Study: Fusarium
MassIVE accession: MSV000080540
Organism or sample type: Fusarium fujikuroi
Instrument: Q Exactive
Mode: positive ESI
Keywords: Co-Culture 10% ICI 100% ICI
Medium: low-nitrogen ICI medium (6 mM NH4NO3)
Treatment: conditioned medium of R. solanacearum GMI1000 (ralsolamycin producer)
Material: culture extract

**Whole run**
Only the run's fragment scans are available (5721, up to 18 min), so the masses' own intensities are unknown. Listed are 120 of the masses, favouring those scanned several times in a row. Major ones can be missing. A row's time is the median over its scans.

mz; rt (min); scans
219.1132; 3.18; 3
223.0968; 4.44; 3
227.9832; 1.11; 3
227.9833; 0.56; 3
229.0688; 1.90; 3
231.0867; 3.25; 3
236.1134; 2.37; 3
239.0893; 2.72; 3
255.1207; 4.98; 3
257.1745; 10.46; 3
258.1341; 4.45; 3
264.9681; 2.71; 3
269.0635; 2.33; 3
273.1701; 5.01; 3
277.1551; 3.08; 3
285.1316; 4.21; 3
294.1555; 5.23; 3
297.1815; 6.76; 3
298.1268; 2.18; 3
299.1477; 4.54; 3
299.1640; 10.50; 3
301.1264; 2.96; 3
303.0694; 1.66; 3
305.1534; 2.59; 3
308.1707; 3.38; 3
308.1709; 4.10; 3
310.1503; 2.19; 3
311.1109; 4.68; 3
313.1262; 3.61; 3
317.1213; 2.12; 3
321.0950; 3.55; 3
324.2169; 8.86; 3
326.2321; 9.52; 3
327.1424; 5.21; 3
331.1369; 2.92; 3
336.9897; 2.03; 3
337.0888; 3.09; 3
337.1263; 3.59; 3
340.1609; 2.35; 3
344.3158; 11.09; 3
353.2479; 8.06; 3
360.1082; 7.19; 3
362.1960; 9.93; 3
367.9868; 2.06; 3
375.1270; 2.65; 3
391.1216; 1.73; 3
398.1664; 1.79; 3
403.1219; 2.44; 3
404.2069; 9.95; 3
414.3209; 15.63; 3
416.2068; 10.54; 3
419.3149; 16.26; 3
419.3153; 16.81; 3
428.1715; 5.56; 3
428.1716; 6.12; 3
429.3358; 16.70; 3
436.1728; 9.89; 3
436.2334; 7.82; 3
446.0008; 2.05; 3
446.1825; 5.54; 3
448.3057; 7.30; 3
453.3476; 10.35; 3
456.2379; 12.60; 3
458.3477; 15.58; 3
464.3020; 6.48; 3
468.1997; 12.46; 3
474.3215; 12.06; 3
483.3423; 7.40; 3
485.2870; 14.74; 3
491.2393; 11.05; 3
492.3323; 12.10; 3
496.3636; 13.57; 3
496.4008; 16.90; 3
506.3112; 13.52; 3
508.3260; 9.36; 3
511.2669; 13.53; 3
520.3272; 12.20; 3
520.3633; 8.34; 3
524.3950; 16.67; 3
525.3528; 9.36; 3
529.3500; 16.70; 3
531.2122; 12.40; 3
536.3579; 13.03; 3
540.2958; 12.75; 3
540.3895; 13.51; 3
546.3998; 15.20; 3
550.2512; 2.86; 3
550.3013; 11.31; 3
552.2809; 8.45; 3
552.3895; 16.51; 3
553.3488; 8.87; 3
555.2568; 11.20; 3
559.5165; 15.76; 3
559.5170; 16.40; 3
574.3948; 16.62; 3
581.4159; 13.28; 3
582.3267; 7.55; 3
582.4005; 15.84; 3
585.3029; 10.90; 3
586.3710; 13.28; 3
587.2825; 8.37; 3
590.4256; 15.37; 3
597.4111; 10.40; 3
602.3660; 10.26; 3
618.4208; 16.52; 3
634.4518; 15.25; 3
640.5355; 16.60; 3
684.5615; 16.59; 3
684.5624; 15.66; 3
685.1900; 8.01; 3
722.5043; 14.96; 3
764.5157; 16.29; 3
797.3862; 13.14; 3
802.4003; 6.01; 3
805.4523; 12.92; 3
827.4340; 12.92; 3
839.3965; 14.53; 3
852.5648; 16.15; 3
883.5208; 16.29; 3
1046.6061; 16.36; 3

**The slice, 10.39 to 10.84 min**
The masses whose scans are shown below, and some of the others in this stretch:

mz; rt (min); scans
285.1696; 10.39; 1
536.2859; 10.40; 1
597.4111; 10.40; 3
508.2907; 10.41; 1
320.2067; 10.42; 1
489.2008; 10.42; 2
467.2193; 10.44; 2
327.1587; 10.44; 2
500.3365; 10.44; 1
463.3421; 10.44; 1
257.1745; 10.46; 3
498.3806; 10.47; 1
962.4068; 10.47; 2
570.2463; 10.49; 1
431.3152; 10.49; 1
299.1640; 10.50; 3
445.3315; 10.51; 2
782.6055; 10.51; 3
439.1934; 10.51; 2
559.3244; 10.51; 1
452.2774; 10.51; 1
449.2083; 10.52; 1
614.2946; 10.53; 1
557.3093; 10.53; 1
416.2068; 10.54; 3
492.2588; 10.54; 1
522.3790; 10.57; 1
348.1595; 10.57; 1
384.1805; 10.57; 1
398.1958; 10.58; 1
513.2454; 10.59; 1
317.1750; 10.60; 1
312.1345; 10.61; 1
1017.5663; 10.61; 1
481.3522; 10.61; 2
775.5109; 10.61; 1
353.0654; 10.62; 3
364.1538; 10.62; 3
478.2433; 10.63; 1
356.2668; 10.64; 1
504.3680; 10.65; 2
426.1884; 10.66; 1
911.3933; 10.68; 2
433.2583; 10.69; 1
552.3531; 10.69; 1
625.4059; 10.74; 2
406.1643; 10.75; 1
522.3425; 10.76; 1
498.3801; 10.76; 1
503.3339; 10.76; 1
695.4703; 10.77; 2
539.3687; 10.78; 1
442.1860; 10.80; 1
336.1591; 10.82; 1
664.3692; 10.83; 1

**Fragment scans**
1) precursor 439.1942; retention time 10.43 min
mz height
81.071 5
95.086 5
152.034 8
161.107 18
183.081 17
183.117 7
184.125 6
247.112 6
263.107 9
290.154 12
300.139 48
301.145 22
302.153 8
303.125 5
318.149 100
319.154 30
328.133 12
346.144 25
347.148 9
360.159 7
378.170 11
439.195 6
Ion formula probably C25H28NO6+. The selected precursor is its M+1 isotope peak.

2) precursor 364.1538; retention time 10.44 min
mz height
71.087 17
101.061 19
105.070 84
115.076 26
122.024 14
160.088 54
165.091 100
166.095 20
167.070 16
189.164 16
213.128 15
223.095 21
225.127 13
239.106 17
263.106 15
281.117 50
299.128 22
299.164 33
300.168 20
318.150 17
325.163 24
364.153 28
Ion formula probably C22H22NO4+.
Annotated peaks: m/z 71.087 C5H11+; m/z 101.061 C5H9O2+; m/z 105.070 C8H9+; m/z 115.076 C6H11O2+; m/z 122.024 C6H4NO2+; m/z 160.088 C11H12O+•; m/z 165.091 C10H13O2+; m/z 167.070 C9H11O3+; m/z 213.128 C15H17O+; m/z 225.127 C16H17O+; m/z 239.106 C16H15O2+; m/z 263.106 C18H15O2+; m/z 281.117 C18H17O3+ (loss of C4H5NO); m/z 299.128 C18H19O4+ (loss of C4H3N); m/z 318.150 C21H20NO2+ (loss of CH2O2); m/z 364.153 C22H22NO4+ (precursor)

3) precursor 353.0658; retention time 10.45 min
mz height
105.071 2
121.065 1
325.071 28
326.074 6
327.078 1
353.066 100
Tentative formulas, best first: C19H13O7+ 0.65. Precursor loses CO to 325.071. By mass alone: 105.071 C8H9+.

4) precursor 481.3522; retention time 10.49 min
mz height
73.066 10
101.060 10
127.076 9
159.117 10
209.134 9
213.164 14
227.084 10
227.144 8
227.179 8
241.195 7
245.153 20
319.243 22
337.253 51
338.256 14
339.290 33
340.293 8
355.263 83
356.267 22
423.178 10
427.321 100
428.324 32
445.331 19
Ion C28H49O6+, likely [M+H]+ of C28H48O6; structure open. Much of the strong signal is not assigned to this ion.

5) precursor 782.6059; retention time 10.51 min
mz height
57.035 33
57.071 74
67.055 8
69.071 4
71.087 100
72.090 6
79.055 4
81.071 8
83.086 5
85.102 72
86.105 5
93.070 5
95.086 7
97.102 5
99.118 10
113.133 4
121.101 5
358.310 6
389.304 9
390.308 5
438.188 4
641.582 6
Ion formula probably C45H85NO7P+. Likely class: Glycerophospholipids.
Annotated peaks: m/z 57.035 C3H5O+; m/z 57.071 C4H9+; m/z 67.055 C5H7+; m/z 69.071 C5H9+; m/z 71.087 C5H11+; m/z 79.055 C6H7+; m/z 81.071 C6H9+; m/z 83.086 C6H11+; m/z 85.102 C6H13+; m/z 93.070 C7H9+; m/z 95.086 C7H11+; m/z 97.102 C7H13+; m/z 99.118 C7H15+; m/z 121.101 C9H13+; m/z 389.304 C25H41O3+

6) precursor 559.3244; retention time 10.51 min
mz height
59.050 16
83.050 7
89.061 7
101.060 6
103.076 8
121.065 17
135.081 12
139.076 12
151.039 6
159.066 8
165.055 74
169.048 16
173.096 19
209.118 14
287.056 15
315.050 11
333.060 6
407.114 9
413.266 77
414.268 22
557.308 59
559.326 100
Ion formula probably C30H48NaO8+.
Annotated peaks: m/z 59.050 C3H7O+; m/z 83.050 C5H7O+; m/z 101.060 C5H9O2+; m/z 103.076 C5H11O2+; m/z 121.065 C8H9O+; m/z 135.081 C9H11O+; m/z 139.076 C8H11O2+; m/z 151.039 C8H7O3+; m/z 159.066 C7H11O4+; m/z 165.055 C9H9O3+; m/z 169.048 C6H10NaO4+; m/z 173.096 C12H13O+; m/z 209.118 C12H17O3+; m/z 333.060 C14H14NaO8+; m/z 413.266 C24H38NaO4+; m/z 559.326 C30H48NaO8+ (precursor)

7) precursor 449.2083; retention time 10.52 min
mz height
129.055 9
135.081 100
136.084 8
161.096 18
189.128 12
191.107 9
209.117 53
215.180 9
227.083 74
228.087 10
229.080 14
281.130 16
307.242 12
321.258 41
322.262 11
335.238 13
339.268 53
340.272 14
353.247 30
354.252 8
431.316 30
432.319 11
Ion C25H34ClO5+, likely [M+H]+ of C25H33ClO5; structure open. Likely class: Benzene and substituted derivatives.
Annotated peaks: m/z 129.055 C6H9O3+; m/z 135.081 C9H11O+; m/z 161.096 C11H13O+; m/z 189.128 C13H17O+; m/z 191.107 C12H15O2+; m/z 209.117 C12H17O3+; m/z 215.180 C16H23+; m/z 227.083 C12H16ClO2+; m/z 281.130 C16H22ClO2+; m/z 307.242 C23H31+; m/z 335.238 C24H31O+; m/z 353.247 C24H33O2+ (loss of CHClO3)

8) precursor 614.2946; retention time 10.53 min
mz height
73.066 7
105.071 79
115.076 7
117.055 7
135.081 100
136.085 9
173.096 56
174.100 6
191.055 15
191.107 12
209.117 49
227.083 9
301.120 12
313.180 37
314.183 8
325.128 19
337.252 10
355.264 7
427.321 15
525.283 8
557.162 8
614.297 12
By mass alone: 135.081 C9H11O+, 117.055 C5H9O3+, 115.076 C6H11O2+, 105.071 C8H9+, 73.066 C4H9O+.

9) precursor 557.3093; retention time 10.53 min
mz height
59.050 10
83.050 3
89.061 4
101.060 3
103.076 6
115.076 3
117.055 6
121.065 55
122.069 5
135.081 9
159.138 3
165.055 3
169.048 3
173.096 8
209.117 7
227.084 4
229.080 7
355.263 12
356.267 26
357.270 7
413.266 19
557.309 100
Ion C30H46NaO8+, likely [M+Na]+ of C30H46O8; structure open. Likely class: Benzene and substituted derivatives. Another ion of the same compound would help confirm this.
Annotated peaks: m/z 59.050 C3H7O+; m/z 83.050 C5H7O+; m/z 101.060 C5H9O2+; m/z 103.076 C5H11O2+; m/z 115.076 C6H11O2+; m/z 117.055 C5H9O3+; m/z 121.065 C8H9O+; m/z 135.081 C9H11O+; m/z 159.138 C9H19O2+; m/z 165.055 C9H9O3+; m/z 169.048 C6H10NaO4+; m/z 173.096 C12H13O+; m/z 209.117 C12H17O3+; m/z 413.266 C24H38NaO4+; m/z 557.309 C30H46NaO8+ (precursor)

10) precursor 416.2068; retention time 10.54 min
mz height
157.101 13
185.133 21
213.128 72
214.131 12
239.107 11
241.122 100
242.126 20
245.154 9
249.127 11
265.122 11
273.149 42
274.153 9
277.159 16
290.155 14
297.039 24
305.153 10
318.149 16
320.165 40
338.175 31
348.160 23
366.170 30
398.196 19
Tentatively CC=C(C=C(C)C=C(C)C=CC=C(C)C(=O)C1C(=O)NC2(O)CCOC12)C(=O)OC or a related isomer (C23H29NO6, [M+H]+).
Structure candidates for C23H29NO6 [M+H]+, most likely first: CC=C(C=C(C)C=C(C)C=CC=C(C)C(=O)C1C(=O)NC2(O)CCOC12)C(=O)OC (41%); other (59%)
Annotated peaks: m/z 157.101 C12H13+; m/z 185.133 C14H17+; m/z 213.128 C15H17O+; m/z 239.107 C16H15O2+; m/z 241.122 C16H17O2+; m/z 245.154 C16H21O2+; m/z 249.127 C18H17O+; m/z 265.122 C18H17O2+; m/z 273.149 C17H21O3+; m/z 277.159 C20H21O+; m/z 290.155 C20H20NO+; m/z 305.153 C21H21O2+; m/z 318.149 C21H20NO2+; m/z 320.165 C21H22NO2+; m/z 338.175 C21H24NO3+ (loss of C2H6O3); m/z 348.160 C22H22NO3+; m/z 366.170 C22H24NO4+; m/z 398.196 C23H28NO5+ (loss of H2O)

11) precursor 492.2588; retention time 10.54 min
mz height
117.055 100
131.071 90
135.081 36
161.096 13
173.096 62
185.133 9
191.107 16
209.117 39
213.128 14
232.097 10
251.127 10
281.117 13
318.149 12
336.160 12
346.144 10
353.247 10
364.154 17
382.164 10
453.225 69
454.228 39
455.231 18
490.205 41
Ion formula probably C26H38NO8+.
Structure candidates for C26H34O8 [M+NH4]+, most likely first: Methylprednisolone hemisuccinate, CC1CC2C(C(O)CC3(C)C2CCC3(O)C(=O)COC(=O)CCC(=O)O)C2(C)C=CC(=O)C=C12 (25%); CC1=CC(=O)C=C2CCC3C(C(O)CC4(C)C3CCC4(O)C(=O)COC(=O)CCC(=O)O)C12C (4%); other (71%)
Annotated peaks: m/z 117.055 C5H9O3+; m/z 131.071 C6H11O3+; m/z 135.081 C9H11O+; m/z 161.096 C11H13O+; m/z 173.096 C12H13O+; m/z 185.133 C14H17+; m/z 191.107 C12H15O2+; m/z 209.117 C12H17O3+; m/z 213.128 C15H17O+; m/z 232.097 C13H14NO3+; m/z 251.127 C14H19O4+; m/z 346.144 C19H22O6+•; m/z 353.247 C24H33O2+; m/z 364.154 C19H24O7+•; m/z 382.164 C19H26O8+•

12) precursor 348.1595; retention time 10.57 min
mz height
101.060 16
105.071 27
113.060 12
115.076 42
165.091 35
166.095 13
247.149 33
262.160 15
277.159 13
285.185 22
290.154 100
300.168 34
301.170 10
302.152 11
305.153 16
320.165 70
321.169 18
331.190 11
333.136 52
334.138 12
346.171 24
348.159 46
Ion formula probably C22H22NO3+. Another ion of the same compound would help confirm this.
Annotated peaks: m/z 101.060 C5H9O2+; m/z 105.071 C8H9+; m/z 113.060 C6H9O2+; m/z 115.076 C6H11O2+; m/z 165.091 C10H13O2+; m/z 247.149 C19H19+; m/z 262.160 C19H20N+ (loss of C3H2O3); m/z 277.159 C20H21O+ (loss of C2HNO2); m/z 290.154 C20H20NO+ (loss of C2H2O2); m/z 305.153 C21H21O2+ (loss of HNCO); m/z 320.165 C21H22NO2+ (loss of CO); m/z 333.136 C21H19NO3+•; m/z 348.159 C22H22NO3+ (precursor)

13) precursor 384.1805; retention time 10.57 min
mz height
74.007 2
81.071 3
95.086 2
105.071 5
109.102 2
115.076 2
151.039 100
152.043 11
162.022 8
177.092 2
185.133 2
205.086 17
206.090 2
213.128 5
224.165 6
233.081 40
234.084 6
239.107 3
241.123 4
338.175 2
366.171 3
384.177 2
The ion is C22H26NO5+. May be an in-source fragment.
Annotated peaks: m/z 105.071 C8H9+; m/z 151.039 C8H7O3+; m/z 205.086 C12H13O3+; m/z 213.128 C15H17O+; m/z 233.081 C13H13O4+; m/z 384.177 C22H26NO5+ (precursor)

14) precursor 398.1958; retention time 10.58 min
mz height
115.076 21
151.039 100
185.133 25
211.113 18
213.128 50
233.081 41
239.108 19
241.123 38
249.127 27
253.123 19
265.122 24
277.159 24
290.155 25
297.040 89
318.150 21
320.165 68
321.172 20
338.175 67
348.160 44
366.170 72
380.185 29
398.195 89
Elutes with scan 10, and together they fit one molecule, C23H29NO6, as [M+H]+ there and [M+H-H2O]+ here. That would make the ion C23H28NO5+.
Annotated peaks: m/z 115.076 C6H11O2+; m/z 151.039 C8H7O3+; m/z 185.133 C14H17+; m/z 211.113 C15H15O+; m/z 213.128 C15H17O+; m/z 233.081 C13H13O4+; m/z 239.108 C16H15O2+; m/z 241.123 C16H17O2+; m/z 249.127 C18H17O+; m/z 253.123 C17H17O2+; m/z 265.122 C18H17O2+; m/z 277.159 C20H21O+; m/z 290.155 C20H20NO+; m/z 318.150 C21H20NO2+; m/z 320.165 C21H22NO2+ (loss of C2H6O3); m/z 321.172 C21H23NO2+•; m/z 338.175 C21H24NO3+ (loss of C2H4O2); m/z 348.160 C22H22NO3+; m/z 366.170 C22H24NO4+ (loss of CH4O); m/z 380.185 C23H26NO4+ (loss of H2O); m/z 398.195 C23H28NO5+ (precursor)

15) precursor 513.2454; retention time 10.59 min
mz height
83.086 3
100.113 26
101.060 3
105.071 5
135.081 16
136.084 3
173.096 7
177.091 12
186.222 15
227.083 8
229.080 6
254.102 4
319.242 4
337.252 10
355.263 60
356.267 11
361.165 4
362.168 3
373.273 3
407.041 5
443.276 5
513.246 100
Ion formula probably C27H38NaO8+. This scan alone may not settle the call.
Annotated peaks: m/z 83.086 C6H11+; m/z 101.060 C5H9O2+; m/z 105.071 C8H9+; m/z 135.081 C9H11O+; m/z 173.096 C12H13O+; m/z 177.091 C11H13O2+; m/z 319.242 C24H31+; m/z 513.246 C27H38NaO8+ (precursor)

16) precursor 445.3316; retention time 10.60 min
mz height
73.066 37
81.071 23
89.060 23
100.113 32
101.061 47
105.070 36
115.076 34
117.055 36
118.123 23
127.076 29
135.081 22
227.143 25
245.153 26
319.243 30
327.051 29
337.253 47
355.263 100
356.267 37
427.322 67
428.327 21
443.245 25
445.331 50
Ion formula probably C28H45O4+. Likely class: Steroids and steroid derivatives.
Structure candidates for C28H48O6 [M+H-2H2O]+, most likely first: CCC(O)COC(=O)CCC(C)C1CCC2C3C(O)CC4CC(O)CCC4(C)C3CC(O)C12C (7%); CC(O)C(C)OC(=O)CCC(C)C1CCC2C3C(O)CC4CC(O)CCC4(C)C3CC(O)C12C (7%); CCC(CO)OC(=O)CCC(C)C1CCC2C3C(O)CC4CC(O)CCC4(C)C3CC(O)C12C (5%); other (81%)
Annotated peaks: m/z 73.066 C4H9O+; m/z 81.071 C6H9+; m/z 101.061 C5H9O2+; m/z 105.070 C8H9+; m/z 115.076 C6H11O2+; m/z 117.055 C5H9O3+; m/z 127.076 C7H11O2+; m/z 135.081 C9H11O+; m/z 227.143 C16H19O+; m/z 245.153 C16H21O2+; m/z 355.263 C24H35O2+ (loss of C4H10O2); m/z 427.322 C28H43O3+ (loss of H2O); m/z 445.331 C28H45O4+ (precursor)

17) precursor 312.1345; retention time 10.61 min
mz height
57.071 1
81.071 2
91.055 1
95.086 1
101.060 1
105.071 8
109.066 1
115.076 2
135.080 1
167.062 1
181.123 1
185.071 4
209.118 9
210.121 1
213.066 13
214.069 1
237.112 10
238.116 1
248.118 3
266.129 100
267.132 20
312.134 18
Ion C17H18N3O3+, likely [M+H]+ of C17H17N3O3; structure open.
Structure candidates for C17H17N3O3 [M+H]+, most likely first: CC(C)C(NC(=O)c1cc2c(cn1)[nH]c1ccccc12)C(=O)O (31%); CC(C)C(NC(=O)c1nccc2c1[nH]c1ccccc12)C(=O)O (in silico) (9%); other (60%)
Annotated peaks: m/z 105.071 C8H9+; m/z 213.066 C12H9N2O2+ (loss of C5H9NO); m/z 266.129 C16H16N3O+ (loss of CH2O2); m/z 312.134 C17H18N3O3+ (precursor)

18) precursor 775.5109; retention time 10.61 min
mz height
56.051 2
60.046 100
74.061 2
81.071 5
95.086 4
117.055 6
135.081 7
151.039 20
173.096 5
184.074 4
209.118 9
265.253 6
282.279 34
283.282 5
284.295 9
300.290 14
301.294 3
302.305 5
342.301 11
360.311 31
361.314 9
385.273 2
By mass alone: 135.081 C9H11O+, 117.055 C5H9O3+, 81.071 C6H9+.

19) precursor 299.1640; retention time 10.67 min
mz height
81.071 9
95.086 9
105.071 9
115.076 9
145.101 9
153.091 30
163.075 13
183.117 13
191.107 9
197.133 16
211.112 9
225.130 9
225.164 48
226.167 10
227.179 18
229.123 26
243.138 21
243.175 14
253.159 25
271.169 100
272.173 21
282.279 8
The ion is C19H23O3+.
Annotated peaks: m/z 81.071 C6H9+; m/z 95.086 C7H11+; m/z 105.071 C8H9+; m/z 115.076 C6H11O2+; m/z 145.101 C11H13+; m/z 153.091 C9H13O2+; m/z 163.075 C10H11O2+; m/z 183.117 C14H15+; m/z 191.107 C12H15O2+; m/z 197.133 C15H17+; m/z 211.112 C15H15O+ (loss of C4H8O2); m/z 225.164 C17H21+ (loss of C2H2O3); m/z 227.179 C17H23+ (loss of C2O3); m/z 229.123 C15H17O2+ (loss of C4H6O); m/z 243.138 C16H19O2+ (loss of C3H4O); m/z 243.175 C17H23O+ (loss of C2O2); m/z 253.159 C18H21O+ (loss of CH2O2); m/z 271.169 C18H23O2+ (loss of CO)

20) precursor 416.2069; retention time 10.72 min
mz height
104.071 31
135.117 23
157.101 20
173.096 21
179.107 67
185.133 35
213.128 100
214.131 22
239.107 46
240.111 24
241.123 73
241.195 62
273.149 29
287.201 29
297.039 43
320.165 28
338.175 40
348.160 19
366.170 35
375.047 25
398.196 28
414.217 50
Ion C23H30NO6+, likely [M+H]+ of C23H29NO6; structure open.
Structure candidates, most likely first: CC=C(C=C(C)C=C(C)C=CC=C(C)C(=O)C1C(=O)NC2(O)CCOC12)C(=O)OC as [M+H]+ (42%); CC=C(C=C(C)C=C(C)C=CC=C(C)C(=O)C1C(=O)NC(O)(CCO)C1O)C(=O)OC as [M+H-H2O]+ (3%); CC=C(C=C(C)C(C)=CC=CC=C(C)C(=O)C12OC1C(CCO)NC2=O)C(=O)OC as [M+H]+ (in silico) (3%); other (52%)
Annotated peaks: m/z 104.071 C4H10NO2+; m/z 135.117 C10H15+; m/z 157.101 C12H13+; m/z 173.096 C12H13O+; m/z 179.107 C11H15O2+; m/z 185.133 C14H17+; m/z 213.128 C15H17O+; m/z 239.107 C16H15O2+; m/z 241.123 C16H17O2+; m/z 241.195 C18H25+; m/z 273.149 C17H21O3+; m/z 287.201 C19H27O2+; m/z 320.165 C21H22NO2+; m/z 338.175 C21H24NO3+ (loss of C2H6O3); m/z 348.160 C22H22NO3+; m/z 366.170 C22H24NO4+; m/z 398.196 C23H28NO5+ (loss of H2O)

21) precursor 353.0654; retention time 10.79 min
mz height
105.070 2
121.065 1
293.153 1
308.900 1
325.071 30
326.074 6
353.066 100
Tentative formulas, best first: C19H13O7+ 0.62. Top candidate: [M+H]+ of C19H12O7. Precursor loses CO to 325.071. By mass alone: 105.070 C8H9+.

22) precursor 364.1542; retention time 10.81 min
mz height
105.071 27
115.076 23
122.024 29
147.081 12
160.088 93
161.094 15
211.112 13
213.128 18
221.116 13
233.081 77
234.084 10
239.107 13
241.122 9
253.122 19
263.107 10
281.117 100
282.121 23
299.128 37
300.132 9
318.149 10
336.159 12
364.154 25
Ion formula probably C22H22NO4+.
Annotated peaks: m/z 105.071 C8H9+; m/z 115.076 C6H11O2+; m/z 122.024 C6H4NO2+; m/z 147.081 C10H11O+; m/z 160.088 C11H12O+•; m/z 211.112 C15H15O+; m/z 213.128 C15H17O+; m/z 233.081 C13H13O4+; m/z 239.107 C16H15O2+; m/z 241.122 C16H17O2+; m/z 253.122 C17H17O2+; m/z 263.107 C18H15O2+; m/z 281.117 C18H17O3+ (loss of C4H5NO); m/z 299.128 C18H19O4+ (loss of C4H3N); m/z 318.149 C21H20NO2+ (loss of CH2O2); m/z 336.159 C21H22NO3+ (loss of CO); m/z 364.154 C22H22NO4+ (precursor)

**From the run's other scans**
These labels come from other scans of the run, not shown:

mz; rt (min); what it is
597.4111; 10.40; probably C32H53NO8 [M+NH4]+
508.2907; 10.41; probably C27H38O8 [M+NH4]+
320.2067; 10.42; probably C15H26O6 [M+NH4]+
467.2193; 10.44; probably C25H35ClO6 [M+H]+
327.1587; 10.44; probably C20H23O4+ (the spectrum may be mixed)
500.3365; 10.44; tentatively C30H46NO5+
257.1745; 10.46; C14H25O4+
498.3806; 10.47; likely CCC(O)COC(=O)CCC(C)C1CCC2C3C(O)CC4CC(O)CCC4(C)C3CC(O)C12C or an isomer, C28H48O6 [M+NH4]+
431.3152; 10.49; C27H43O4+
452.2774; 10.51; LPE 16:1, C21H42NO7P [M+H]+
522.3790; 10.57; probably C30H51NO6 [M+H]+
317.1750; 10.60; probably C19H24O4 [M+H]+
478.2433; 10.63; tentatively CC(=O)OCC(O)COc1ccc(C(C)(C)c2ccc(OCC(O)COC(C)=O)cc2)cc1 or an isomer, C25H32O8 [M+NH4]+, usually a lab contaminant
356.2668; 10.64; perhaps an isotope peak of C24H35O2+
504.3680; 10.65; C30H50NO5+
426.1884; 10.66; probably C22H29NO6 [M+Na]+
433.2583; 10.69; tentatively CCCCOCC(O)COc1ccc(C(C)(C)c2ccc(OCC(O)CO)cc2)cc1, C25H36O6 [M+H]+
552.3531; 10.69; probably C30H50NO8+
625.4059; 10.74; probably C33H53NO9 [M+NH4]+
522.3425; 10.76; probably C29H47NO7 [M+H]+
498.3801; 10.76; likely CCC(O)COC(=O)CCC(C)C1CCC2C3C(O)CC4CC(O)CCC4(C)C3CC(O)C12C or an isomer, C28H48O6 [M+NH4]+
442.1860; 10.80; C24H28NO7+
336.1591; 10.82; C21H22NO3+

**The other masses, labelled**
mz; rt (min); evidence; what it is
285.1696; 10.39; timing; probably [M+H-H2O]+ of the molecule that gives 320.2067 (C15H26O6)
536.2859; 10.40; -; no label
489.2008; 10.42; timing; probably [M+Na]+ of the molecule that gives 467.2193 (C25H35ClO6)
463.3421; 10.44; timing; probably [M+H-H2O]+ of the molecule that gives 498.3806 (C28H48O6)
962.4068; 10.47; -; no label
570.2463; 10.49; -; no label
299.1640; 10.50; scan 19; C19H23O3+
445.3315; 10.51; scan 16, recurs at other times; tentatively C28H45O4+ (perhaps background, or a peak's tail)
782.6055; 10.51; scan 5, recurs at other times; tentatively C45H85NO7P+ (perhaps background, or a peak's tail)
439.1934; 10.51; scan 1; perhaps an isotope peak of C25H28NO6+
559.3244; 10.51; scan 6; tentatively C30H48NaO8+
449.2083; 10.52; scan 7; probably C25H33ClO5 [M+H]+
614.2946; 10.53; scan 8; no label
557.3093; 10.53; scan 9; probably C30H46O8 [M+Na]+
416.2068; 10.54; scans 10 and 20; tentatively CC=C(C=C(C)C=C(C)C=CC=C(C)C(=O)C1C(=O)NC2(O)CCOC12)C(=O)OC or an isomer, C23H29NO6 [M+H]+
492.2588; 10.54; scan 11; tentatively C26H38NO8+
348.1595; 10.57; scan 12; tentatively C22H22NO3+
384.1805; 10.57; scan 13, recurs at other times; C22H26NO5+ (perhaps background, or a peak's tail)
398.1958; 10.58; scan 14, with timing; probably [M+H-H2O]+ of the molecule that gives 416.2068 (C23H29NO6)
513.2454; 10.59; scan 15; tentatively C27H38NaO8+
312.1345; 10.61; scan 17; probably C17H17N3O3 [M+H]+
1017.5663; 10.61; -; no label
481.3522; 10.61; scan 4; probably C28H48O6 [M+H]+ (the spectrum may be mixed)
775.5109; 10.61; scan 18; no label
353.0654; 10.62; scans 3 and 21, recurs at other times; no label (perhaps background, or a peak's tail)
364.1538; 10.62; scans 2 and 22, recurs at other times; tentatively C22H22NO4+ (perhaps background, or a peak's tail)
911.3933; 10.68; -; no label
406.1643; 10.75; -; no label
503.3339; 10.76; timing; probably [M+Na]+ of the molecule that gives 498.3801 (C28H48O6)
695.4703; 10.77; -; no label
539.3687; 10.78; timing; probably [M+NH4]+ of the molecule that gives 522.3425 (C29H47NO7)
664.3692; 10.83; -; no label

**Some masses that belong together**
- At 10.42 min, 2 masses probably come from one molecule, C15H26O6: 320.2067 [M+NH4]+ and 285.1696 [M+H-H2O]+.
- At 10.44 min, 2 masses probably come from one molecule, C25H35ClO6: 467.2193 [M+H]+ and 489.2008 [M+Na]+.
- At 10.47 min, 2 masses probably come from one molecule, likely CCC(O)COC(=O)CCC(C)C1CCC2C3C(O)CC4CC(O)CCC4(C)C3CC(O)C12C or an isomer (C28H48O6): 498.3806 [M+NH4]+ and 463.3421 [M+H-H2O]+.
- At 10.54 min, 2 masses probably come from one molecule, tentatively CC=C(C=C(C)C=C(C)C=CC=C(C)C(=O)C1C(=O)NC2(O)CCOC12)C(=O)OC or an isomer (C23H29NO6): 416.2068 [M+H]+ and 398.1958 [M+H-H2O]+.
- At 10.76 min, 2 masses probably come from one molecule, C29H47NO7: 522.3425 [M+H]+ and 539.3687 [M+NH4]+.
- At 10.76 min, 2 masses probably come from one molecule, likely CCC(O)COC(=O)CCC(C)C1CCC2C3C(O)CC4CC(O)CCC4(C)C3CC(O)C12C or an isomer (C28H48O6): 498.3801 [M+NH4]+ and 503.3339 [M+Na]+.